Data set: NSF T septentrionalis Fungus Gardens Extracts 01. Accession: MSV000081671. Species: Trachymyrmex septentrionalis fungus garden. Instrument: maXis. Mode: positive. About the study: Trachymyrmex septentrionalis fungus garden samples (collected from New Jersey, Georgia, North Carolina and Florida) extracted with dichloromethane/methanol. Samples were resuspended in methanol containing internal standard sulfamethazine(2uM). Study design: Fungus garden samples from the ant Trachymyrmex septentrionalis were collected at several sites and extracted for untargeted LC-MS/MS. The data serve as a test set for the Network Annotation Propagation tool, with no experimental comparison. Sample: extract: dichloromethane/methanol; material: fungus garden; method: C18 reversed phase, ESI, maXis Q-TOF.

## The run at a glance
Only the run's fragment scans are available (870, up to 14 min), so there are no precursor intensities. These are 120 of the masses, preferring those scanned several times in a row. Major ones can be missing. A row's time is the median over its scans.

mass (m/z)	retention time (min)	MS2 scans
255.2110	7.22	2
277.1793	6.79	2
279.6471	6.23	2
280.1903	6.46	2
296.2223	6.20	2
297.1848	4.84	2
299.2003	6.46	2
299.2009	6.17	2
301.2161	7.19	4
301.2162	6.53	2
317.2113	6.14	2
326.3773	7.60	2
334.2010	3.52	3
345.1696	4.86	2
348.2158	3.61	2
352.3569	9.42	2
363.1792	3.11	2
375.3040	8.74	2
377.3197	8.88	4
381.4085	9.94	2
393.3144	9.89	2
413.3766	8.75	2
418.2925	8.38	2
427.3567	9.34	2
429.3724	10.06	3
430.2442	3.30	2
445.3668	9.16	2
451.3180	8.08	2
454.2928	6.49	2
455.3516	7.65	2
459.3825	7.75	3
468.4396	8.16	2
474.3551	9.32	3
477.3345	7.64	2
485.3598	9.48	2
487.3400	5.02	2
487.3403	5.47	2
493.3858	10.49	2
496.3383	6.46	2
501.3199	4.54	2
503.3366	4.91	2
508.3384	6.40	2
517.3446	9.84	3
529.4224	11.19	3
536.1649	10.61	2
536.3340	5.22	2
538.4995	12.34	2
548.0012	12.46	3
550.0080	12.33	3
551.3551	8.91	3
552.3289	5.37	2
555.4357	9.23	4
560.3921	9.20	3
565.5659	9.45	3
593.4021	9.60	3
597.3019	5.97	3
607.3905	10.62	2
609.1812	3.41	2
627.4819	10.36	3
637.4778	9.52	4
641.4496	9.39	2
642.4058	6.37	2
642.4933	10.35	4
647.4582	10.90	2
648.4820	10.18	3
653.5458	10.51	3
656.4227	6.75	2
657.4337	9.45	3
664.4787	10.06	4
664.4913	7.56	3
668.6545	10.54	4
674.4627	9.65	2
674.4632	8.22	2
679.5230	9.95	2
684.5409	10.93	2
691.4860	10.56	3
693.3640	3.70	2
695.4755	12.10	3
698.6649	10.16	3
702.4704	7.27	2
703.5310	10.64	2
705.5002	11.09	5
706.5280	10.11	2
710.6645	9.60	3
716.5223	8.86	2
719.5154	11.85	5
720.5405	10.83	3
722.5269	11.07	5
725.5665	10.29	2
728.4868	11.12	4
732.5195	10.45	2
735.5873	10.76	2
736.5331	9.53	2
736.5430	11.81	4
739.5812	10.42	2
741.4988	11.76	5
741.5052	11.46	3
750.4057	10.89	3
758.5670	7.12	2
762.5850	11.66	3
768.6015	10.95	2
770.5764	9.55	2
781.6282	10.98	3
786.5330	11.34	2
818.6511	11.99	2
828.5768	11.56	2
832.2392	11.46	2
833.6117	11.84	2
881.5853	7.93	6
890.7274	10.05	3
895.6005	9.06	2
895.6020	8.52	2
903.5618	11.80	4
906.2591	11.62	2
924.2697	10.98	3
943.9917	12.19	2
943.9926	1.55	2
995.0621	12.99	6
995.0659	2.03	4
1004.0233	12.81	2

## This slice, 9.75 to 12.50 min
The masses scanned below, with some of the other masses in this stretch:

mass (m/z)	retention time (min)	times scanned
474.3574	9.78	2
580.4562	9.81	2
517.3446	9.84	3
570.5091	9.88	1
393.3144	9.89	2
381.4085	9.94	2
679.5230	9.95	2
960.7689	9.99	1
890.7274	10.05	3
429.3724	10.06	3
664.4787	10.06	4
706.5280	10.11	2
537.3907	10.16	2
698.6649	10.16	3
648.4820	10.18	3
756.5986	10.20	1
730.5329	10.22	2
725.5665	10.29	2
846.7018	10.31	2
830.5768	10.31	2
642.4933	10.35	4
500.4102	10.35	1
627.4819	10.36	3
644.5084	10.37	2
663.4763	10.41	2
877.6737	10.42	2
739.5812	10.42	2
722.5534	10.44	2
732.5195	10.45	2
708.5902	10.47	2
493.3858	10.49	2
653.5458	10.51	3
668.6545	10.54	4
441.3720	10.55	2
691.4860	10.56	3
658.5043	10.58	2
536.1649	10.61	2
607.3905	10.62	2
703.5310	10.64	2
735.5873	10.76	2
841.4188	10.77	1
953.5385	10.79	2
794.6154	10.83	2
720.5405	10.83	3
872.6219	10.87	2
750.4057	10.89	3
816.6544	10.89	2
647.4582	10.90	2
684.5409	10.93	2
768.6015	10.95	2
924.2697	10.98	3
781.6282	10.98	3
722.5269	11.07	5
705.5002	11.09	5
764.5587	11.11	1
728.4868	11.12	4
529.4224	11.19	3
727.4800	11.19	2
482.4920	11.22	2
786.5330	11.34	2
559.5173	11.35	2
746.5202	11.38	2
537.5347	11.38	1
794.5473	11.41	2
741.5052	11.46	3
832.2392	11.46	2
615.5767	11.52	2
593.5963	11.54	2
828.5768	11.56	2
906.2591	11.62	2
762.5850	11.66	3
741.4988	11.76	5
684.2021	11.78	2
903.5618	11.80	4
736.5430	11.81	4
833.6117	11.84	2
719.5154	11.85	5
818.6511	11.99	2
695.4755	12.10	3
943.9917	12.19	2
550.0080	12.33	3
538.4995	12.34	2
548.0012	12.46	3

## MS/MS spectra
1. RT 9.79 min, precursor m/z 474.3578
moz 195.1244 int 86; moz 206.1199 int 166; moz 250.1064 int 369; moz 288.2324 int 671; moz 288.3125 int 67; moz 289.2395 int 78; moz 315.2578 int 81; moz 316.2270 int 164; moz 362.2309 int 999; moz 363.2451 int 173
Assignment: Ion formula probably C29H48NO4+. Estimated probability 0.54.
Peak assignments:
- 250.1064 C13H16NO4+
- 288.2324 C19H30NO+ (loss of C10H18O3)
- 316.2270 C20H30NO2+ (loss of C9H18O2)
- 362.2309 C21H32NO4+ (loss of C8H16)

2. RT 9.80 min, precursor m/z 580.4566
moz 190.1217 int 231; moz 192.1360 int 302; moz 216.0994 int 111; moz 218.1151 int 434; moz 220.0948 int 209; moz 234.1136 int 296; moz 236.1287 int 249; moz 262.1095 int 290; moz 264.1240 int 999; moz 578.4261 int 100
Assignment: Ion formula probably C34H62NO6+. This ion alone may not settle the call. Estimated probability 0.69.
Peak assignments:
- 190.1217 C12H16NO+
- 236.1287 C13H18NO3+
- 264.1240 C14H18NO4+

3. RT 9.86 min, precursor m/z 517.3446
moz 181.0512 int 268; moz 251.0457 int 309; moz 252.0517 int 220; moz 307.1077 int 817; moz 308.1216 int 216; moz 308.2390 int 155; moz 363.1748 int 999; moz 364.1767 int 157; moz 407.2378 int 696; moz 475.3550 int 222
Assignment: The ion is C31H50O4P+. A better scan would help confirm this.

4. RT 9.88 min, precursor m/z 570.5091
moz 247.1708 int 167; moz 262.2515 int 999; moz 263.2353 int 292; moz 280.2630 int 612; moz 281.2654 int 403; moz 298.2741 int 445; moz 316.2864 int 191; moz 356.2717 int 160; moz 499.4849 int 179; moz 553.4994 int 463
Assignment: Tentatively the lipid Cer 34:1;O4 (C34H67NO5, [M+H]+).

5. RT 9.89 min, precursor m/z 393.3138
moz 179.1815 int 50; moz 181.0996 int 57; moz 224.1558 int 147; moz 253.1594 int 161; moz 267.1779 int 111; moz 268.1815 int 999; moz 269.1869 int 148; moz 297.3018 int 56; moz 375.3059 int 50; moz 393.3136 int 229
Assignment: Likely formula C28H40O ([M+H]+, ion C28H41O+). A better scan would help confirm this. Estimated probability 0.78.
Structure candidates for C28H40O [M+H]+, most likely first:
- Ergosta-4,6,8(14),22-tetraen-3-one, CC(C)C(C)C=CC(C)C1CCC2=C3C=CC4=CC(=O)CCC4(C)C3CCC21C, p=0.22
- C=C(C=CC(C)C1CCC2C3=CC=C4CCCCC4(C)C3CCC21C)C(C)C=O, p=0.05
- CC(C)C(C)C=CC(C)C1C=CC2C3=C(CCC21C)C1(C)CCC(=O)CC1=CC3 (in silico), p=0.03
- something else, p=0.70
Peak assignments:
- 224.1558 C17H20+•
- 253.1594 C18H21O+ (loss of C10H20)
- 268.1815 C19H24O+•
- 375.3059 C28H39+ (loss of H2O)
- 393.3136 precursor

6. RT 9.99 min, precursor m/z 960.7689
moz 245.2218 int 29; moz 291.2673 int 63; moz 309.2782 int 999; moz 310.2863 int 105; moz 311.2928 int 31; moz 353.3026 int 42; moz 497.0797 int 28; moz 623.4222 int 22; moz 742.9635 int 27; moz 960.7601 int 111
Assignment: [M+NH4]+ of C54H102O12; probably CCCCCCCCC=CCCCCCCCC(=O)OCCOCCOCCOCCOCCOCCOCCOCCOCCOC(=O)CCCCCCCC=CCCCCCCCC or a near isomer. Estimated probability 0.71.
Peak assignments:
- 291.2673 C20H35O+
- 309.2782 C20H37O2+
- 960.7601 precursor

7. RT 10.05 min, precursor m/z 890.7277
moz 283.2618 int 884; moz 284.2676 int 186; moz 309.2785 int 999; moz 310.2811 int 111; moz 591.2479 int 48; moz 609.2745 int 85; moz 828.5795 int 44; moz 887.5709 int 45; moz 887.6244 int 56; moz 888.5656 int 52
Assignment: Ion formula probably C50H100NO11+. Estimated probability 0.71.
Structure candidates for C50H96O11 [M+NH4]+, most likely first:
- CCCCCCCCC=CCCCCCCCC(=O)OCCOCCOCCOCCOCCOCCOCCOCCOC(=O)CCCCCCCCCCCCCCC (in silico), p=0.20
- something else, p=0.80
Peak assignments:
- 283.2618 C18H35O2+
- 309.2785 C20H37O2+

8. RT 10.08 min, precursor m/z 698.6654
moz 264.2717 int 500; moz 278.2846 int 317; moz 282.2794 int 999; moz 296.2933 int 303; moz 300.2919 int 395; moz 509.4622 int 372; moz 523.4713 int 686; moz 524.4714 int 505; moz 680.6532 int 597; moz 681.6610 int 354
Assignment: Likely formula C43H87NO5 ([M+H]+, ion C43H88NO5+).

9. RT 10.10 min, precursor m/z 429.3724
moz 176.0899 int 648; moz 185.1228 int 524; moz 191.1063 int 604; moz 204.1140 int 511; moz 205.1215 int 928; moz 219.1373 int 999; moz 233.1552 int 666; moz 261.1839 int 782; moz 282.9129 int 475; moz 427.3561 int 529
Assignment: The ion is C29H49O2+.

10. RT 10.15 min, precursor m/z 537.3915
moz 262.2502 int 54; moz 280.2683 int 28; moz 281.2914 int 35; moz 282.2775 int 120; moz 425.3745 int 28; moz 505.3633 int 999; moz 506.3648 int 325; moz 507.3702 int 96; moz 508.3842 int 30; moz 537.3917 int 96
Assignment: Ion formula probably C33H54NaO4+. Estimated probability 0.62.
Peak assignments:
- 505.3633 C32H50NaO3+ (loss of CH4O)
- 537.3917 precursor

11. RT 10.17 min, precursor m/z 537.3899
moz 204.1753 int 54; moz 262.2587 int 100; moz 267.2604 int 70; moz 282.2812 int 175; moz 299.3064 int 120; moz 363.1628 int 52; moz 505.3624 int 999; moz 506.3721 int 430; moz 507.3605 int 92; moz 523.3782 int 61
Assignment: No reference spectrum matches. Tentative formulas, best first: C30H53N2O6+, score 0.12. Neutral losses: CH4O to 505.3624.

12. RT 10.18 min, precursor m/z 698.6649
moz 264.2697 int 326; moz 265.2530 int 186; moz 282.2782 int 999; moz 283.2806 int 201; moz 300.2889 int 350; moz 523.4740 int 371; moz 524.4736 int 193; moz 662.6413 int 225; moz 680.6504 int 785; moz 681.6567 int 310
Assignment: The ion is C43H88NO5+. A better scan would help confirm this.

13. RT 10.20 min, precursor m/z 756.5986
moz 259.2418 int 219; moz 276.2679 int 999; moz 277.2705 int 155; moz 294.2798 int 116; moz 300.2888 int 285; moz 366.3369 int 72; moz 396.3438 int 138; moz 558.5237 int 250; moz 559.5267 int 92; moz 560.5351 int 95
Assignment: Likely formula C43H81NO9 ([M+H]+, ion C43H82NO9+). Estimated probability 0.98. Likely class: Sphingolipids.
Peak assignments:
- 259.2418 C19H31+
- 276.2679 C19H34N+
- 294.2798 C19H36NO+
- 300.2888 C18H38NO2+
- 366.3369 C23H44NO2+
- 558.5237 C37H68NO2+ (loss of C6H14O7)

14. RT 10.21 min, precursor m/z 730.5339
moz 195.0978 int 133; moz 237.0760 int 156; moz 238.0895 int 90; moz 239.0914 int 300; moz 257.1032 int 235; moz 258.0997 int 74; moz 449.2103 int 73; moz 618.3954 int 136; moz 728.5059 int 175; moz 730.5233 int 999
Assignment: The ion is C40H77NO8P+. A better scan would help confirm this.

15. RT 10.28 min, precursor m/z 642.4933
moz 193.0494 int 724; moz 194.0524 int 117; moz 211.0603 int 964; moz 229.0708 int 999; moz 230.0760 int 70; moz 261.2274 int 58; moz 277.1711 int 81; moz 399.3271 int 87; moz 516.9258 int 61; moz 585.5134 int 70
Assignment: Ion formula probably C36H68NO8+. This ion alone may not settle the call. Estimated probability 0.52.
Peak assignments:
- 193.0494 C10H9O4+
- 211.0603 C10H11O5+
- 229.0708 C10H13O6+

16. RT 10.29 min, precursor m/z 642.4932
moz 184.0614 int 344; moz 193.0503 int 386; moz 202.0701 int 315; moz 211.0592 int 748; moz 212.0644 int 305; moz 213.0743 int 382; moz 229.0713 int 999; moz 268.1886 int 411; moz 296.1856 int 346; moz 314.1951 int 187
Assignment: Ion formula probably C36H68NO8+. This ion alone may not settle the call. Estimated probability 0.54.
Peak assignments:
- 193.0503 C10H9O4+
- 202.0701 C8H12NO5+
- 211.0592 C10H11O5+
- 229.0713 C10H13O6+
- 296.1856 C16H26NO4+
- 314.1951 C16H28NO5+

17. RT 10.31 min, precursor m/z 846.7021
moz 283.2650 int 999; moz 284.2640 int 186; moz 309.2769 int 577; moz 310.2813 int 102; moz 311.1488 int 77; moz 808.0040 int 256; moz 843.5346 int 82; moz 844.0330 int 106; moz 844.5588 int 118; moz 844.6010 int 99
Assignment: Ion formula probably C48H96NO10+. A better scan would help confirm this.

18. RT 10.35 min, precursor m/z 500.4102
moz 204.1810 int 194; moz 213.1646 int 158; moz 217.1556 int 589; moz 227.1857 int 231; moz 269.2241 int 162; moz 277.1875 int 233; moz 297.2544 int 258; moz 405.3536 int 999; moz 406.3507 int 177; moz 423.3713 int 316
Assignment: Ion formula probably C32H54NO3+. Some main peaks are unassigned, so the spectrum may be mixed.

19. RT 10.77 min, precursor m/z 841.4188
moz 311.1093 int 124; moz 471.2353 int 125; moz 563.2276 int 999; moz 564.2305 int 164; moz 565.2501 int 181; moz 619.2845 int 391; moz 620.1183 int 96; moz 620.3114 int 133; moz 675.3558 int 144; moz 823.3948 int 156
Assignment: Tentatively CC(C)(C)c1cc(CCC(=O)OCC(COC(=O)CCc2ccc(O)cc2)(COC(=O)CCc2ccc(O)cc2)COC(=O)CCc2ccc(O)cc2)cc(C(C)(C)C)c1O (C49H60O12, [M+H]+). A better scan would help confirm this. Estimated probability 0.58.
Structure candidates for C49H60O12 [M+H]+, most likely first:
- CC(C)(C)c1cc(CCC(=O)OCC(COC(=O)CCc2ccc(O)cc2)(COC(=O)CCc2ccc(O)cc2)COC(=O)CCc2ccc(O)cc2)cc(C(C)(C)C)c1O, p=0.58
- something else, p=0.42
Peak assignments:
- 471.2353 C27H35O7+
- 563.2276 C32H35O9+
- 620.3114 C40H44O6+•

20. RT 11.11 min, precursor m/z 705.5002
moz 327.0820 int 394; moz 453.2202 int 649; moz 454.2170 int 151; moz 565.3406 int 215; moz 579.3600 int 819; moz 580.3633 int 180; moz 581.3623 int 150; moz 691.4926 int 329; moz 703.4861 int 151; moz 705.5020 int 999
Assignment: Ion formula probably C45H70O4P+. A better scan would help confirm this.

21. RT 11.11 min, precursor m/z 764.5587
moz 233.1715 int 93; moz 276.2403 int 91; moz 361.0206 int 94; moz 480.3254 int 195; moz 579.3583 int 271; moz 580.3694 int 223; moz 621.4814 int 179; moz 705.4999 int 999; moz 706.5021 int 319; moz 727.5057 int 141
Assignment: Ion formula probably C44H79NO7P+. Some main peaks are unassigned, so the spectrum may be mixed.

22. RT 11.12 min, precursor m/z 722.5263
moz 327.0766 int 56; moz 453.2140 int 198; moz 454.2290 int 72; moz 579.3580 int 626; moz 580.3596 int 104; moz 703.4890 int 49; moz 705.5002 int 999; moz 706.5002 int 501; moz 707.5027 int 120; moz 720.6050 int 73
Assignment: Ion formula probably C45H73NO4P+. This ion alone may not settle the call. Estimated probability 0.66.
Peak assignments:
- 327.0766 C18H16O4P+
- 579.3580 C36H52O4P+ (loss of C9H21N)
- 705.5002 C45H70O4P+ (loss of NH3)

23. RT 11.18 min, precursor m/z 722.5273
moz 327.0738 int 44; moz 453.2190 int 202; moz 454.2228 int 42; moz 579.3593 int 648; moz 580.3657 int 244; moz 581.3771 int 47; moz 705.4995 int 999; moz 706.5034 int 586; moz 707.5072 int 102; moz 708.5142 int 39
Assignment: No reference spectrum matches. Tentative formulas, best first: C47H68N3O3+, score 0.13. Neutral losses: NH3 to 705.4995.

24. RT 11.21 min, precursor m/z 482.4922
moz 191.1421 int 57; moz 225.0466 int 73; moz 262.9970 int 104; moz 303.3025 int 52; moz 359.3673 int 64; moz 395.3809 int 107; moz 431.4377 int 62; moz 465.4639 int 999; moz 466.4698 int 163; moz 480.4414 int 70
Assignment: Likely formula C31H60O2 ([M+NH4]+, ion C31H64NO2+). A better scan would help confirm this. Estimated probability 0.89.
Peak assignments:
- 465.4639 C31H61O2+ (loss of NH3)

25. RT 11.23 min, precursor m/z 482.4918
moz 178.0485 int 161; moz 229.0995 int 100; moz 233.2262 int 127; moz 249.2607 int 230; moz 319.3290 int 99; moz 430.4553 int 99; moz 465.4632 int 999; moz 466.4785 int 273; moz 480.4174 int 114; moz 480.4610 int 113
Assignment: The ion is C31H64NO2+. A better scan would help confirm this.

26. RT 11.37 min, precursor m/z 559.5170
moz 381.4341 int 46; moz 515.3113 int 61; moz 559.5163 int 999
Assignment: The ion is C34H68N2NaO2+. This ion alone may not settle the call.

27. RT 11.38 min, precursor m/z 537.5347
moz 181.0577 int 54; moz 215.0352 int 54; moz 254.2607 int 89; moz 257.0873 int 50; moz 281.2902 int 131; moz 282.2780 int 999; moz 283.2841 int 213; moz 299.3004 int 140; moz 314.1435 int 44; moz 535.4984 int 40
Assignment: Tentatively N-[2-(hexadecanoylamino)ethyl]hexadecanamide, CCCCCCCCCCCCCCCC(=O)NCCNC(=O)CCCCCCCCCCCCCCC or a related isomer (C34H68N2O2, [M+H]+). Estimated probability 0.59. Likely class: Fatty Acyls. A better scan would help confirm this.
Peak assignments:
- 282.2780 C18H36NO+

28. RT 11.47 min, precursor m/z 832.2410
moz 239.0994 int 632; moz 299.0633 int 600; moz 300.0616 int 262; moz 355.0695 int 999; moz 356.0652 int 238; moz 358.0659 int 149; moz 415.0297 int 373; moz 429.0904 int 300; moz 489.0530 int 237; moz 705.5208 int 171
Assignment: Likely siloxane background ion. A better scan would help confirm this. Estimated probability 0.93.

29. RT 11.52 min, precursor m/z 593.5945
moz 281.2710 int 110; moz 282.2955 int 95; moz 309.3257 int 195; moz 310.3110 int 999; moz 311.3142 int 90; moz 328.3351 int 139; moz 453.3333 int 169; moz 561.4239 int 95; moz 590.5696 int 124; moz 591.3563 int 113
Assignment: Tentatively CCCCCCCCCCCCCCCCCC(=O)NCCNC(=O)CCCCCCCCCCCCCCCCC or a related isomer (C38H76N2O2, [M+H]+). A better scan would help confirm this. Estimated probability 0.51.
Peak assignments:
- 309.3257 C20H41N2+
- 310.3110 C20H40NO+

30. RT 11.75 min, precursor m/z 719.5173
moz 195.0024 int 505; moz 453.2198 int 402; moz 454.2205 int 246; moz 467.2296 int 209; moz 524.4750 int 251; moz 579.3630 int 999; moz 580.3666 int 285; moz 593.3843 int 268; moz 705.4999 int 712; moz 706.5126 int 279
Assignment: Ion formula probably C39H76O9P+. A better scan would help confirm this.

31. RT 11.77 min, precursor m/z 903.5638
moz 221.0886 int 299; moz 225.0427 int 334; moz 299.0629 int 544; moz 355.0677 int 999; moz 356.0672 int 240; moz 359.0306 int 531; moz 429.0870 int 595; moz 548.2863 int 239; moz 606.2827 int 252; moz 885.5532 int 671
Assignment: The ion is C55H75N4O7+. A better scan would help confirm this. Estimated probability 0.94.
Peak assignments:
- 221.0886 C6H13N4O5+
- 225.0427 C13H7NO3+•
- 299.0629 C10H11N4O7+
- 355.0677 C16H11N4O6+
- 548.2863 C32H40N2O6+•
- 606.2827 C38H40NO6+
- 885.5532 C55H73N4O6+ (loss of H2O)

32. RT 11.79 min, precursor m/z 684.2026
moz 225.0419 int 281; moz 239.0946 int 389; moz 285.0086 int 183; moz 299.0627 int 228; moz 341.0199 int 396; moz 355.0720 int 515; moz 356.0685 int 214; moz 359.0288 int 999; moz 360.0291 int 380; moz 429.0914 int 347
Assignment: Likely siloxane background ion. Estimated probability 0.95.

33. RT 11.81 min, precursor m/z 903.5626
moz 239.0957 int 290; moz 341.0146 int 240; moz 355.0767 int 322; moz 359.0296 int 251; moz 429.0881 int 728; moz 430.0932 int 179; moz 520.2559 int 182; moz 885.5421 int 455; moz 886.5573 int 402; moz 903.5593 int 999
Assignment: The ion is C55H75N4O7+. A better scan would help confirm this. Estimated probability 0.97.
Peak assignments:
- 520.2559 C30H36N2O6+•
- 886.5573 C55H74N4O6+•
- 903.5593 precursor

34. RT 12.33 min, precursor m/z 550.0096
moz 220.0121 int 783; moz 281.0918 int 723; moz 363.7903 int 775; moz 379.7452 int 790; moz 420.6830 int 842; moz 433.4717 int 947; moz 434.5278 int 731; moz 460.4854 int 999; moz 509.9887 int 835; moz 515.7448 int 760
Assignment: Likely inorganic or metal-containing ion. Estimated probability 0.65.

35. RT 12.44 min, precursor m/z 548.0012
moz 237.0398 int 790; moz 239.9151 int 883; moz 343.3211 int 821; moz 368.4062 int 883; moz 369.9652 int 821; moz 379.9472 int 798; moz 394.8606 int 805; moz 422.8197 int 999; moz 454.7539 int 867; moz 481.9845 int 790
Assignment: Likely inorganic or metal-containing ion. Estimated probability 0.65.

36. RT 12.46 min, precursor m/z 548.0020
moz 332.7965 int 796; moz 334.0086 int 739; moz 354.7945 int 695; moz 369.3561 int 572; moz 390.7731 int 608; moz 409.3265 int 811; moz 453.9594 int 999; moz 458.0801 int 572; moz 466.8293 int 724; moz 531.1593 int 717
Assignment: Likely inorganic or metal-containing ion. Estimated probability 0.65.

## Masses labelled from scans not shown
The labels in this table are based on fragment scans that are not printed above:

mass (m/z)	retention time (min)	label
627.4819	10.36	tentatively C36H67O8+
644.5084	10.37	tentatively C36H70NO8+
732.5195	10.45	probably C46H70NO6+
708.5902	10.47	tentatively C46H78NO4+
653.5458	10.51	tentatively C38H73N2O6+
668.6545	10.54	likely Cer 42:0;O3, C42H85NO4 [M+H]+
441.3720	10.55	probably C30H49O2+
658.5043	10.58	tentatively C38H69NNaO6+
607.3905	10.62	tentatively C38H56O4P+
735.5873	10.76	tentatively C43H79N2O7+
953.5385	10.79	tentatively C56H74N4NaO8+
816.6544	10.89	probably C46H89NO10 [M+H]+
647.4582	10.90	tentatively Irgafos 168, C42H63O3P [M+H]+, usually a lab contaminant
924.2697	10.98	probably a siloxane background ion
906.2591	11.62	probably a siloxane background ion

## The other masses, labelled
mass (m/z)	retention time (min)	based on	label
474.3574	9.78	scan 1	tentatively C29H48NO4+
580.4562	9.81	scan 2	tentatively C34H62NO6+
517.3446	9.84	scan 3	probably C31H50O4P+
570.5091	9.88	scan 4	tentatively Cer 34:1;O4, C34H67NO5 [M+H]+
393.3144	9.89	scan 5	probably C28H40O [M+H]+
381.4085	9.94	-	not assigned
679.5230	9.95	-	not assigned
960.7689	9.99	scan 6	likely CCCCCCCCC=CCCCCCCCC(=O)OCCOCCOCCOCCOCCOCCOCCOCCOCCOC(=O)CCCCCCCC=CCCCCCCCC or an isomer, C54H102O12 [M+NH4]+, usually a lab contaminant
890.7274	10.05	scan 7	tentatively C50H100NO11+
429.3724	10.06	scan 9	probably C29H49O2+
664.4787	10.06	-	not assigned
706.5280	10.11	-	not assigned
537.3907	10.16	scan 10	tentatively C33H54NaO4+
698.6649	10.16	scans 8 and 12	probably C43H87NO5 [M+H]+
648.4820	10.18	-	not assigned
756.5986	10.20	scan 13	probably C43H81NO9 [M+H]+
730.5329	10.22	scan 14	probably C40H77NO8P+
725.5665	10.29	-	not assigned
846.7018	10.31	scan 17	tentatively C48H96NO10+
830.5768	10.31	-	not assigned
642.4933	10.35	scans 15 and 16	tentatively C36H68NO8+
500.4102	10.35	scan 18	tentatively C32H54NO3+ (the spectrum may be mixed)
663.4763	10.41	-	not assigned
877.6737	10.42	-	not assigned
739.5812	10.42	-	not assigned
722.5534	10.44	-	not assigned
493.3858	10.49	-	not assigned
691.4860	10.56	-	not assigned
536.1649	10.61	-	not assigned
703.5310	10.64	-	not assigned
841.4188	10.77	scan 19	tentatively CC(C)(C)c1cc(CCC(=O)OCC(COC(=O)CCc2ccc(O)cc2)(COC(=O)CCc2ccc(O)cc2)COC(=O)CCc2ccc(O)cc2)cc(C(C)(C)C)c1O, C49H60O12 [M+H]+, usually a lab contaminant
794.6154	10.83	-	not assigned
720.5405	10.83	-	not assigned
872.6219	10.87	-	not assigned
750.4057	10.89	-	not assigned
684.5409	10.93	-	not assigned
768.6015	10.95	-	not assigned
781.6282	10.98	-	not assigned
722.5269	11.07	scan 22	tentatively C45H73NO4P+
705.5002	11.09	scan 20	tentatively C45H70O4P+
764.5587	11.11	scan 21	tentatively C44H79NO7P+ (the spectrum may be mixed)
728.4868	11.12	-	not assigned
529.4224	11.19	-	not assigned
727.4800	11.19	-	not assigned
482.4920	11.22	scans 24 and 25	probably C31H60O2 [M+NH4]+
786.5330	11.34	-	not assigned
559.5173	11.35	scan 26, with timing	probably [M+Na]+ of the molecule that gives 537.5347 (tentatively N-[2-(hexadecanoylamino)ethyl]hexadecanamide or an isomer), usually a lab contaminant
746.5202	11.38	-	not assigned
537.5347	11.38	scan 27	tentatively N-[2-(hexadecanoylamino)ethyl]hexadecanamide or an isomer, C34H68N2O2 [M+H]+, usually a lab contaminant
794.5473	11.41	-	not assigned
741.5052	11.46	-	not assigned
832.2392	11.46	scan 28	probably a siloxane background ion
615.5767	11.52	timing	probably [M+Na]+ of the molecule that gives 593.5963 (C38H76N2O2), usually a lab contaminant
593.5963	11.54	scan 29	tentatively CCCCCCCCCCCCCCCCCC(=O)NCCNC(=O)CCCCCCCCCCCCCCCCC or an isomer, C38H76N2O2 [M+H]+, usually a lab contaminant
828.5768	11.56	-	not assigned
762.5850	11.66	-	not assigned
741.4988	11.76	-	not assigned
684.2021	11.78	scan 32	probably a siloxane background ion
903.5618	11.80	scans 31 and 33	probably C55H75N4O7+
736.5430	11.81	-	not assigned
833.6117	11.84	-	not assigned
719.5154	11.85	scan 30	tentatively C39H76O9P+
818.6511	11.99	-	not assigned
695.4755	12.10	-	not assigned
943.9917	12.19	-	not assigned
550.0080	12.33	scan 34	probably an inorganic or metal-containing ion
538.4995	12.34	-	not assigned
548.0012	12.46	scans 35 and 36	probably an inorganic or metal-containing ion

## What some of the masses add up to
- At 11.38 min, 2 masses probably come from one molecule, tentatively N-[2-(hexadecanoylamino)ethyl]hexadecanamide or an isomer (C34H68N2O2), usually a lab contaminant: 537.5347 [M+H]+ and 559.5173 [M+Na]+.
- At 11.54 min, 2 masses probably come from one molecule, tentatively CCCCCCCCCCCCCCCCCC(=O)NCCNC(=O)CCCCCCCCCCCCCCCCC or an isomer (C38H76N2O2), usually a lab contaminant: 593.5963 [M+H]+ and 615.5767 [M+Na]+.